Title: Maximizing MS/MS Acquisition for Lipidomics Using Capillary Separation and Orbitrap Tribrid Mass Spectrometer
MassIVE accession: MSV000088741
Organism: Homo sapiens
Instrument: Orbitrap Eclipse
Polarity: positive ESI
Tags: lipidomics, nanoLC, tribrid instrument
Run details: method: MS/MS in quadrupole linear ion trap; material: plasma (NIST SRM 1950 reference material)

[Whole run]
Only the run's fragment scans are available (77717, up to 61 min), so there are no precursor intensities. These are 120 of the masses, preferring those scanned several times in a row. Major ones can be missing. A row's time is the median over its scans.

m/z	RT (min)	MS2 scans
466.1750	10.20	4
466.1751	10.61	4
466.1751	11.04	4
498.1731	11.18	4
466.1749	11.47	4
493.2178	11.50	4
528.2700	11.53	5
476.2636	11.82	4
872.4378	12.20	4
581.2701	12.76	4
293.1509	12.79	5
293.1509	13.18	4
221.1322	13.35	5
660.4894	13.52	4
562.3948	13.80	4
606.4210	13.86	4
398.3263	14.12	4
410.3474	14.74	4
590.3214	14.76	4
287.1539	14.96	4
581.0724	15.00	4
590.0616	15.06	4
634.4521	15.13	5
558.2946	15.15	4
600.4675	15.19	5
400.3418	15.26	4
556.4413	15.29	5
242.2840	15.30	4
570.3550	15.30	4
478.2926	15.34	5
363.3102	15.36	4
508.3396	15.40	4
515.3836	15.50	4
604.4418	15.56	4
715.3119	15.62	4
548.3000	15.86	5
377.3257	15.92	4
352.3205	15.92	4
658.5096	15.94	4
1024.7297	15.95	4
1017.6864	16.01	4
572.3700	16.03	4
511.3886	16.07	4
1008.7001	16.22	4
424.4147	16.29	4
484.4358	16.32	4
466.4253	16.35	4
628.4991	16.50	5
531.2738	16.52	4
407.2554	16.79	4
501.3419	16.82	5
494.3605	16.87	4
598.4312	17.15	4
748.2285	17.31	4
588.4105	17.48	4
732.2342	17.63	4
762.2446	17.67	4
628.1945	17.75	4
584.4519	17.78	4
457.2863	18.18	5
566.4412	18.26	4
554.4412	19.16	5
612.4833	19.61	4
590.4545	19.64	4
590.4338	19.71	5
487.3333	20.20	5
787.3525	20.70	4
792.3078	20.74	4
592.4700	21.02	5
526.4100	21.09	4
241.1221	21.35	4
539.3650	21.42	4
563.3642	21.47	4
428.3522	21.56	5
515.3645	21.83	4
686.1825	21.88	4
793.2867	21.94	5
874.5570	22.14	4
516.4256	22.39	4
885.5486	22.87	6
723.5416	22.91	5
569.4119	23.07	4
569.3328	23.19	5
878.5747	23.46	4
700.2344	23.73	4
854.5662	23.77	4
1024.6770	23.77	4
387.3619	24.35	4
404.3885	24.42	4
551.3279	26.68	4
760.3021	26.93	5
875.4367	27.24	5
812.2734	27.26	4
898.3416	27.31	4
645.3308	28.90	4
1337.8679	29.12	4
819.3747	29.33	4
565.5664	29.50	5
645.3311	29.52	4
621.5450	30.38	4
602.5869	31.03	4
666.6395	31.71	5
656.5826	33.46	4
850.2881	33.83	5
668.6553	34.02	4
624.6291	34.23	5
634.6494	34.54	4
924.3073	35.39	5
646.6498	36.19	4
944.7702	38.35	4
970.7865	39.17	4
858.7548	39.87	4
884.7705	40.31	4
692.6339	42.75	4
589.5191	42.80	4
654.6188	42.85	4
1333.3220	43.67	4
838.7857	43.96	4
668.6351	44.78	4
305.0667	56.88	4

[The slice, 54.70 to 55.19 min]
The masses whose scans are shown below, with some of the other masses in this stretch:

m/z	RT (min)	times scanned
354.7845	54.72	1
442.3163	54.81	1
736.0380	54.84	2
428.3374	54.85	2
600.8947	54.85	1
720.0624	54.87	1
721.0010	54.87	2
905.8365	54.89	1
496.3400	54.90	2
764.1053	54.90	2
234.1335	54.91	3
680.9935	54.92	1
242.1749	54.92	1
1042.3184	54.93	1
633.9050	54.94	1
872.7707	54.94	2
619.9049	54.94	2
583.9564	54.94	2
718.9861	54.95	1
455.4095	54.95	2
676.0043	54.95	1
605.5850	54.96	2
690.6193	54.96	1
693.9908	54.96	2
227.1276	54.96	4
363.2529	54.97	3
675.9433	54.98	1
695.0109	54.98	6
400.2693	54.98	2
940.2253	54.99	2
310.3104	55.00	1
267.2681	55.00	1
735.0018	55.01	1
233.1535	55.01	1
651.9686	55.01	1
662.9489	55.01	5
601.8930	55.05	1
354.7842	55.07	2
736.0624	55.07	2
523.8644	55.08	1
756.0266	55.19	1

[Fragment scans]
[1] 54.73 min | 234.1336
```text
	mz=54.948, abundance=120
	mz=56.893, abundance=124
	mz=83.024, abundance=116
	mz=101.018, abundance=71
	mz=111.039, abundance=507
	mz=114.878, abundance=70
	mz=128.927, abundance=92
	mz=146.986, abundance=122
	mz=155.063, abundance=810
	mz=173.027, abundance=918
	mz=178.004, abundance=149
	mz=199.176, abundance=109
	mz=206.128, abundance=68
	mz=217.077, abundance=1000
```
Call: Best ion formula, uncertain: C10H20NO5+. Much of the strong signal is not assigned to this ion.

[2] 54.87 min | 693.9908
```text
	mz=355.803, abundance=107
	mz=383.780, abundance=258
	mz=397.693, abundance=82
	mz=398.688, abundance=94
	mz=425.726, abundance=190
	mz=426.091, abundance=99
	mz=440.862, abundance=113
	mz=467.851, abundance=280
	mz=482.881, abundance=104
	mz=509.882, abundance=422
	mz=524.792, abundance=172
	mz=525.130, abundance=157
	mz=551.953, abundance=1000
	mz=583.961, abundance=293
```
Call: Likely inorganic or metal-containing ion. Confidence 0.65.

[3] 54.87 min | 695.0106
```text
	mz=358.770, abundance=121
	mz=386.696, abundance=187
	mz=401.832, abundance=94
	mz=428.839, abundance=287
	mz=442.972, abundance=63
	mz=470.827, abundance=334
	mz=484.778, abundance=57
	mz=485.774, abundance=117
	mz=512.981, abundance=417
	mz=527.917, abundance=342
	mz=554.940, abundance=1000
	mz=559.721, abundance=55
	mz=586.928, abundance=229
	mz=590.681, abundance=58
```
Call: Likely inorganic or metal-containing ion. Confidence 0.65.

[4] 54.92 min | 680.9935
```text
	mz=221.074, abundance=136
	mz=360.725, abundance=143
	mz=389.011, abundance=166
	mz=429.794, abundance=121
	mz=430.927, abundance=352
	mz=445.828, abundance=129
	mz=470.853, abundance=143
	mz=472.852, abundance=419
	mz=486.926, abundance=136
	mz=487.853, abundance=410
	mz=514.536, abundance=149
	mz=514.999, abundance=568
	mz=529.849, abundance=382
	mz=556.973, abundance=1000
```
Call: Likely inorganic or metal-containing ion. Confidence 0.65.

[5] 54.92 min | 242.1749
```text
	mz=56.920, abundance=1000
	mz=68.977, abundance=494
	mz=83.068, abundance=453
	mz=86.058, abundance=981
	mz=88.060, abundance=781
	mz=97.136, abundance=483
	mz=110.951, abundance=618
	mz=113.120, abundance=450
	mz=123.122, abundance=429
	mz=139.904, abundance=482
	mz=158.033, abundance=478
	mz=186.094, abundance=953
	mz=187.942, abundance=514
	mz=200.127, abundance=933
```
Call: Best ion formula, uncertain: C13H24NO3+.

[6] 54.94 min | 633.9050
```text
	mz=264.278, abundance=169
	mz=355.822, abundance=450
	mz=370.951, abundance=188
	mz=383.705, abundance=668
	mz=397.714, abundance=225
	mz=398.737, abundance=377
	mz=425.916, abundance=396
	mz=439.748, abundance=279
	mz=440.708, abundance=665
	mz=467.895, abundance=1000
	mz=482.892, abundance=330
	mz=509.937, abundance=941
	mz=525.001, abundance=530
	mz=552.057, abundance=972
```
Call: Likely inorganic or metal-containing ion. Confidence 0.65.

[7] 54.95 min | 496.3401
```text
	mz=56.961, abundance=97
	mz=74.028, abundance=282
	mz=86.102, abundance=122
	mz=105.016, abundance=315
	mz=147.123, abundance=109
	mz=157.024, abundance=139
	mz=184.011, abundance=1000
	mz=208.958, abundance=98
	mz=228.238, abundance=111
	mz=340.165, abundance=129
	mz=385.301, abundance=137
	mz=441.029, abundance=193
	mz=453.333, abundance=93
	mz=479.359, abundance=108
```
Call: The ion is C24H51NO7P+. This scan alone may not settle the call. Much of the strong signal is not assigned to this ion.

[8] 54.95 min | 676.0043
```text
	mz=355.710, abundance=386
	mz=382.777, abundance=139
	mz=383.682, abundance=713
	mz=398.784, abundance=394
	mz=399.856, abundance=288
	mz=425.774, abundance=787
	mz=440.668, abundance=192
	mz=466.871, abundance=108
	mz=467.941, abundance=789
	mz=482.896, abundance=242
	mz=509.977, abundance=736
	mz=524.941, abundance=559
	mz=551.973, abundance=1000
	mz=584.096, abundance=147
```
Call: Likely inorganic or metal-containing ion. Confidence 0.65.

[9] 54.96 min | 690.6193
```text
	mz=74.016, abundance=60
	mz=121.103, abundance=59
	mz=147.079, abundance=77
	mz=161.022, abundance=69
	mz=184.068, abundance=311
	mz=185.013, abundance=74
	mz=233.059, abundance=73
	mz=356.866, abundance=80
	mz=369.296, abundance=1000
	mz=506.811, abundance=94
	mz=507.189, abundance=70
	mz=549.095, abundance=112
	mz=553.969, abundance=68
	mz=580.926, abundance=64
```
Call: Best ion formula, uncertain: C47H80NO2+. This scan alone may not settle the call. Much of the strong signal is not assigned to this ion.

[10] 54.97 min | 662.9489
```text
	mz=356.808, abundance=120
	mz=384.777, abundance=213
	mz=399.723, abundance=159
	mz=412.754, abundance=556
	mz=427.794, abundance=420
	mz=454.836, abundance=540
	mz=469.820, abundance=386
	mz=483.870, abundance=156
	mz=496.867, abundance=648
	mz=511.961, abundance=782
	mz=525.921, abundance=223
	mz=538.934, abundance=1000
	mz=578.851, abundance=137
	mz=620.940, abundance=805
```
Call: Likely inorganic or metal-containing ion. Confidence 0.65.

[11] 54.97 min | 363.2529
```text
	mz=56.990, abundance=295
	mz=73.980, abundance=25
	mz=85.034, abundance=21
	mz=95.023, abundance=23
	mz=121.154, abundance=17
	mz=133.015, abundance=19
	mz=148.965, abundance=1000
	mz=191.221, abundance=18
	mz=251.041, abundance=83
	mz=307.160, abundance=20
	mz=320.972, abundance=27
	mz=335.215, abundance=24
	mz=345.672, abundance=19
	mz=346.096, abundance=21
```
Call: The ion is C22H35O4+. This scan alone may not settle the call. Much of the strong signal is not assigned to this ion.

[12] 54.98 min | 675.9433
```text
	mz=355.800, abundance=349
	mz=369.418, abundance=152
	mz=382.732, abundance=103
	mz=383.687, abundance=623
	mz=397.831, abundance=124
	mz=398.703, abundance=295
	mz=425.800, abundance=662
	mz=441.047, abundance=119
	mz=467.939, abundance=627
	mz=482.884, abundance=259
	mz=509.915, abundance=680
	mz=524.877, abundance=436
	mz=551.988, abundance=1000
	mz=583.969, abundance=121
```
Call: Likely inorganic or metal-containing ion. Confidence 0.65.

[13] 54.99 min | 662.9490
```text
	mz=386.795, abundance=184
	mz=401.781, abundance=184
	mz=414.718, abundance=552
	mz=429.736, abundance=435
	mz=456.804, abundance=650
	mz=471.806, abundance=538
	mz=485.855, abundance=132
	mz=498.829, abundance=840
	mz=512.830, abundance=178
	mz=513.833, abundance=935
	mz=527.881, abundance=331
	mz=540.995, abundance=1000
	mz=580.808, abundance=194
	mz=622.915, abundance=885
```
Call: Likely inorganic or metal-containing ion. Confidence 0.65.

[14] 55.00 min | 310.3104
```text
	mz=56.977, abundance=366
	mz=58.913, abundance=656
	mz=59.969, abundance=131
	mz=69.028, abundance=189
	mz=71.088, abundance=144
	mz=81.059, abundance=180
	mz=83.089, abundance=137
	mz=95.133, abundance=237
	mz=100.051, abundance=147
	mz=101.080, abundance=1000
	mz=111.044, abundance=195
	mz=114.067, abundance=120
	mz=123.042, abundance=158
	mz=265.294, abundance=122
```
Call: Best ion formula, uncertain: C20H40NO+. Much of the strong signal is not assigned to this ion.

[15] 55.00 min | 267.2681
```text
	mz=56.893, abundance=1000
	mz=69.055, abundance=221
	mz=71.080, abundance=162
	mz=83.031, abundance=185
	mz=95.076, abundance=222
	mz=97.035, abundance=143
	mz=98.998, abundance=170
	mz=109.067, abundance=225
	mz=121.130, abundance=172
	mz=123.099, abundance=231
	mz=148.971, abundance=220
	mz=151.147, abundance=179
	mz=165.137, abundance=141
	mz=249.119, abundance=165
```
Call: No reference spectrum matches. No confident formula.

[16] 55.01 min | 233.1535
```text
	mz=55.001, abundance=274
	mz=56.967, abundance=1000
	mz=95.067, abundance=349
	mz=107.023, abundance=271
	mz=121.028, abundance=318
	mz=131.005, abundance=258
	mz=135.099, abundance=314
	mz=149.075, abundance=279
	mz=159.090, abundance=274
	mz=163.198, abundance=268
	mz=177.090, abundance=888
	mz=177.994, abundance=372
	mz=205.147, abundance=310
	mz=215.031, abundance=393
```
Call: Best ion formula, uncertain: C15H21O2+. Much of the strong signal is not assigned to this ion.

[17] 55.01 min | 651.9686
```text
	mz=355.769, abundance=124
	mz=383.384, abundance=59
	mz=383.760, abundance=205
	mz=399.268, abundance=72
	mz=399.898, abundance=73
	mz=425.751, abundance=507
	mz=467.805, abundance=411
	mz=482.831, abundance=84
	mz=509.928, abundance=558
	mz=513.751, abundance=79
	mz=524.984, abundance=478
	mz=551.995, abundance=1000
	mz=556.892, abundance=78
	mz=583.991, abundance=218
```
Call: Likely inorganic or metal-containing ion. Confidence 0.65.

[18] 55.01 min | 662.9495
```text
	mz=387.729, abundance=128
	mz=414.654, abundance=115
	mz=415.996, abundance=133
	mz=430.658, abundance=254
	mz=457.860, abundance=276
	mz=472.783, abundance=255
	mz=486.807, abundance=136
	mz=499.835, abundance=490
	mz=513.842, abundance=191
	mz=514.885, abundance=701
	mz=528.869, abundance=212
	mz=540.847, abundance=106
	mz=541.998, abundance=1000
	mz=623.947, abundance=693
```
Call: Likely inorganic or metal-containing ion. Confidence 0.65.

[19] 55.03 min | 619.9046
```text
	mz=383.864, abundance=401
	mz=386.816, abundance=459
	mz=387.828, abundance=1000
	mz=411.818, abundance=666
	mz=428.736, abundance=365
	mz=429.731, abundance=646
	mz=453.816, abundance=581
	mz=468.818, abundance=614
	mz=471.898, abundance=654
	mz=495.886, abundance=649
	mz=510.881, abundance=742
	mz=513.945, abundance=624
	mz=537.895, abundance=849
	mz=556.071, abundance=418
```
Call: Likely inorganic or metal-containing ion. Confidence 0.65.

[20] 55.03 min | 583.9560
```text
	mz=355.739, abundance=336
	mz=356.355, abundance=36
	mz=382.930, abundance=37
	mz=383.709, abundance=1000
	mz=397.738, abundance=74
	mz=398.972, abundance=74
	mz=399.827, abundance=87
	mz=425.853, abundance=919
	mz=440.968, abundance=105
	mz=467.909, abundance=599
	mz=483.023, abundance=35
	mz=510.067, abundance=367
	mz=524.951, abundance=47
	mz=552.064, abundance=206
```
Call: Likely inorganic or metal-containing ion. Confidence 0.65.

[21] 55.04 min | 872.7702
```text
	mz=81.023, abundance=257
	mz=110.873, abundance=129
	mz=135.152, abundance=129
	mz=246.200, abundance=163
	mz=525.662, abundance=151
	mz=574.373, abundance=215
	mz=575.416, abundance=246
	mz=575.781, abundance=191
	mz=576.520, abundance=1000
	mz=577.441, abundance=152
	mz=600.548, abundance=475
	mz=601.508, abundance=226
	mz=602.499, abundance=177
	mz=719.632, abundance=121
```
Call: The ion is C55H102NO6+.

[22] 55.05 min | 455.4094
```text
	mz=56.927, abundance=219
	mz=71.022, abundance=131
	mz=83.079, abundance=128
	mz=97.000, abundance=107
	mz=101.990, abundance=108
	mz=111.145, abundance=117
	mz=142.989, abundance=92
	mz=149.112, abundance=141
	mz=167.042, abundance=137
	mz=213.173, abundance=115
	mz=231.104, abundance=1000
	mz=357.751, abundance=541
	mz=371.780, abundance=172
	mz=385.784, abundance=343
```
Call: Best ion formula, uncertain: C28H55O4+. Another ion of the same compound would help confirm this. Much of the strong signal is not assigned to this ion.

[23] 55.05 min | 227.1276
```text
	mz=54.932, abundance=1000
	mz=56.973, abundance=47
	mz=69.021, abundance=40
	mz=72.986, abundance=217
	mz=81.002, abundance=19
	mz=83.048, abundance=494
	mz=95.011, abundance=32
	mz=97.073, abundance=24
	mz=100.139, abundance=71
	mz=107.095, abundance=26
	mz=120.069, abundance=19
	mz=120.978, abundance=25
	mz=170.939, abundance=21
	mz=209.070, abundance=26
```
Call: The ion is C12H19O4+. This scan alone may not settle the call. Much of the strong signal is not assigned to this ion.

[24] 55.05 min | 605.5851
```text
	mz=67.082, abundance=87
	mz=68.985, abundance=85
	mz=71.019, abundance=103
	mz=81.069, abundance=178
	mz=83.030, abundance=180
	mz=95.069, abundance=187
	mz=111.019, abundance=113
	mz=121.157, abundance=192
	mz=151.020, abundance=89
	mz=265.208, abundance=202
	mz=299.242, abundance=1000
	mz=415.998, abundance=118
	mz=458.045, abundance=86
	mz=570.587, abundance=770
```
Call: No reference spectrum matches. No confident formula.

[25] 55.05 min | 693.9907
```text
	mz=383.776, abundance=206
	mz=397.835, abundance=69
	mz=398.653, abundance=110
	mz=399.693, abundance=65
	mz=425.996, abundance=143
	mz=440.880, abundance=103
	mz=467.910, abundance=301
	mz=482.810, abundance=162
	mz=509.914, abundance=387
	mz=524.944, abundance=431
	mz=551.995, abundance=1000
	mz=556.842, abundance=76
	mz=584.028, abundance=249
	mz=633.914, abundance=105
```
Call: Likely inorganic or metal-containing ion. Confidence 0.65.

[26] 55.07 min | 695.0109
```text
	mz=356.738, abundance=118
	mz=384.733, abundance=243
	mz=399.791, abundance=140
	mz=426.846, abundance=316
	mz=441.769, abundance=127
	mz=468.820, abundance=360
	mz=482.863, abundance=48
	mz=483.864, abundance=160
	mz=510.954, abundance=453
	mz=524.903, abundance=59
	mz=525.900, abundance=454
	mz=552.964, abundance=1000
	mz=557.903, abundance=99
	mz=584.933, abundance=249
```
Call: Likely inorganic or metal-containing ion. Confidence 0.65.

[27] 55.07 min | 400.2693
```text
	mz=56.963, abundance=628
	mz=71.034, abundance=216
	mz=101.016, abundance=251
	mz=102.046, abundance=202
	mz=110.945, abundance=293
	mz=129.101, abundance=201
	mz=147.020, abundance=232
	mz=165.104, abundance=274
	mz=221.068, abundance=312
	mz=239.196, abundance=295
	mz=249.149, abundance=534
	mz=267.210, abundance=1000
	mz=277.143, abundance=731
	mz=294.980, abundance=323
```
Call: Best ion formula, uncertain: C21H38NO6+. Much of the strong signal is not assigned to this ion.

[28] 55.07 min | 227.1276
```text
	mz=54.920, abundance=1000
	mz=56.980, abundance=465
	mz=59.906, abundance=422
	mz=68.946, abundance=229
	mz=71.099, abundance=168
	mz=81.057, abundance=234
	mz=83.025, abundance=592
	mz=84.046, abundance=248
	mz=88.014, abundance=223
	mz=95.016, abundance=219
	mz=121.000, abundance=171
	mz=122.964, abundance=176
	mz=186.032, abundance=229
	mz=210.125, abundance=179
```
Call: The ion is C12H19O4+. This scan alone may not settle the call. Much of the strong signal is not assigned to this ion.

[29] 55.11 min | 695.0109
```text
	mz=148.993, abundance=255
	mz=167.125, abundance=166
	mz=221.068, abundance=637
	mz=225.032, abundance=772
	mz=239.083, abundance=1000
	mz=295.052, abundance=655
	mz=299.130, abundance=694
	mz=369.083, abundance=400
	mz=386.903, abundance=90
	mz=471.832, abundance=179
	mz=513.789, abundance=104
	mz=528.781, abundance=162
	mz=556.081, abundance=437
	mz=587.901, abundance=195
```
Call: Likely inorganic or metal-containing ion. This scan alone may not settle the call. Confidence 0.78.

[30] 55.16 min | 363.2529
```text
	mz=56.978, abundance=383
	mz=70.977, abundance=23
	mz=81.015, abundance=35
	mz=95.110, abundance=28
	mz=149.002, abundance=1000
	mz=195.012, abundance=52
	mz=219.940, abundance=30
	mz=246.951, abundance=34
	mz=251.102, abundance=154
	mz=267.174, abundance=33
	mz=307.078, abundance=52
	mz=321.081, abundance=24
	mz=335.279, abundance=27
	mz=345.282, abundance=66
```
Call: Best ion formula, uncertain: C22H35O4+. Much of the strong signal is not assigned to this ion.

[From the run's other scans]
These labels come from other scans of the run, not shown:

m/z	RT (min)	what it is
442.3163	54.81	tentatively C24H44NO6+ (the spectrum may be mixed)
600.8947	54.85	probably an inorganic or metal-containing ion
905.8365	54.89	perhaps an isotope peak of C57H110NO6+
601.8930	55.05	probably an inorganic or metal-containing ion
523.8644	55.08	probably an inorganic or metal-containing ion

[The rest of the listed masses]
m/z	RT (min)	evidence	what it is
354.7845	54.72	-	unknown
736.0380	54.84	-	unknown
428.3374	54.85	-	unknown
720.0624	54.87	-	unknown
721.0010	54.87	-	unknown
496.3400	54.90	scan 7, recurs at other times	probably C24H51NO7P+ (the spectrum may be mixed) (perhaps background, or a peak's tail)
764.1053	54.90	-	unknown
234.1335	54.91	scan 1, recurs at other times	tentatively C10H20NO5+ (the spectrum may be mixed) (perhaps background, or a peak's tail)
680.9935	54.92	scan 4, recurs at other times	probably an inorganic or metal-containing ion (perhaps background, or a peak's tail)
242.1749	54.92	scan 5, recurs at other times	tentatively C13H24NO3+ (perhaps background, or a peak's tail)
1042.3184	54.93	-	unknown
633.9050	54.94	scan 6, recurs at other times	probably an inorganic or metal-containing ion (perhaps background, or a peak's tail)
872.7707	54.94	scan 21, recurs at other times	probably C55H102NO6+ (perhaps background, or a peak's tail)
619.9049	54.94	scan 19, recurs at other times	probably an inorganic or metal-containing ion (perhaps background, or a peak's tail)
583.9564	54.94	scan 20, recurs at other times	probably an inorganic or metal-containing ion (perhaps background, or a peak's tail)
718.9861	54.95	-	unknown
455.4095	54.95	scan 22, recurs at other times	tentatively C28H55O4+ (the spectrum may be mixed) (perhaps background, or a peak's tail)
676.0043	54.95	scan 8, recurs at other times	probably an inorganic or metal-containing ion (perhaps background, or a peak's tail)
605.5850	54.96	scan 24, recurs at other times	unknown (perhaps background, or a peak's tail)
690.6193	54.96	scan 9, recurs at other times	tentatively C47H80NO2+ (the spectrum may be mixed) (perhaps background, or a peak's tail)
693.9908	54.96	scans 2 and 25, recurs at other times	probably an inorganic or metal-containing ion (perhaps background, or a peak's tail)
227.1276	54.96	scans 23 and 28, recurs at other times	probably C12H19O4+ (the spectrum may be mixed) (perhaps background, or a peak's tail)
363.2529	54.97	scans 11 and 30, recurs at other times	probably C22H35O4+ (the spectrum may be mixed) (perhaps background, or a peak's tail)
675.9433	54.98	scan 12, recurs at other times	probably an inorganic or metal-containing ion (perhaps background, or a peak's tail)
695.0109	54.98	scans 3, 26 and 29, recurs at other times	probably an inorganic or metal-containing ion (perhaps background, or a peak's tail)
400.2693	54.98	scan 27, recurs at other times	tentatively C21H38NO6+ (the spectrum may be mixed) (perhaps background, or a peak's tail)
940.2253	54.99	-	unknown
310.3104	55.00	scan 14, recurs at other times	tentatively C20H40NO+ (the spectrum may be mixed) (perhaps background, or a peak's tail)
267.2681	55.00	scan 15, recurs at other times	unknown (perhaps background, or a peak's tail)
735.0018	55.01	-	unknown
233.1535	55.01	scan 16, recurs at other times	tentatively C15H21O2+ (the spectrum may be mixed) (perhaps background, or a peak's tail)
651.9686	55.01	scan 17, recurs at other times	probably an inorganic or metal-containing ion (perhaps background, or a peak's tail)
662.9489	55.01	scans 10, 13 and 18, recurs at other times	probably an inorganic or metal-containing ion (perhaps background, or a peak's tail)
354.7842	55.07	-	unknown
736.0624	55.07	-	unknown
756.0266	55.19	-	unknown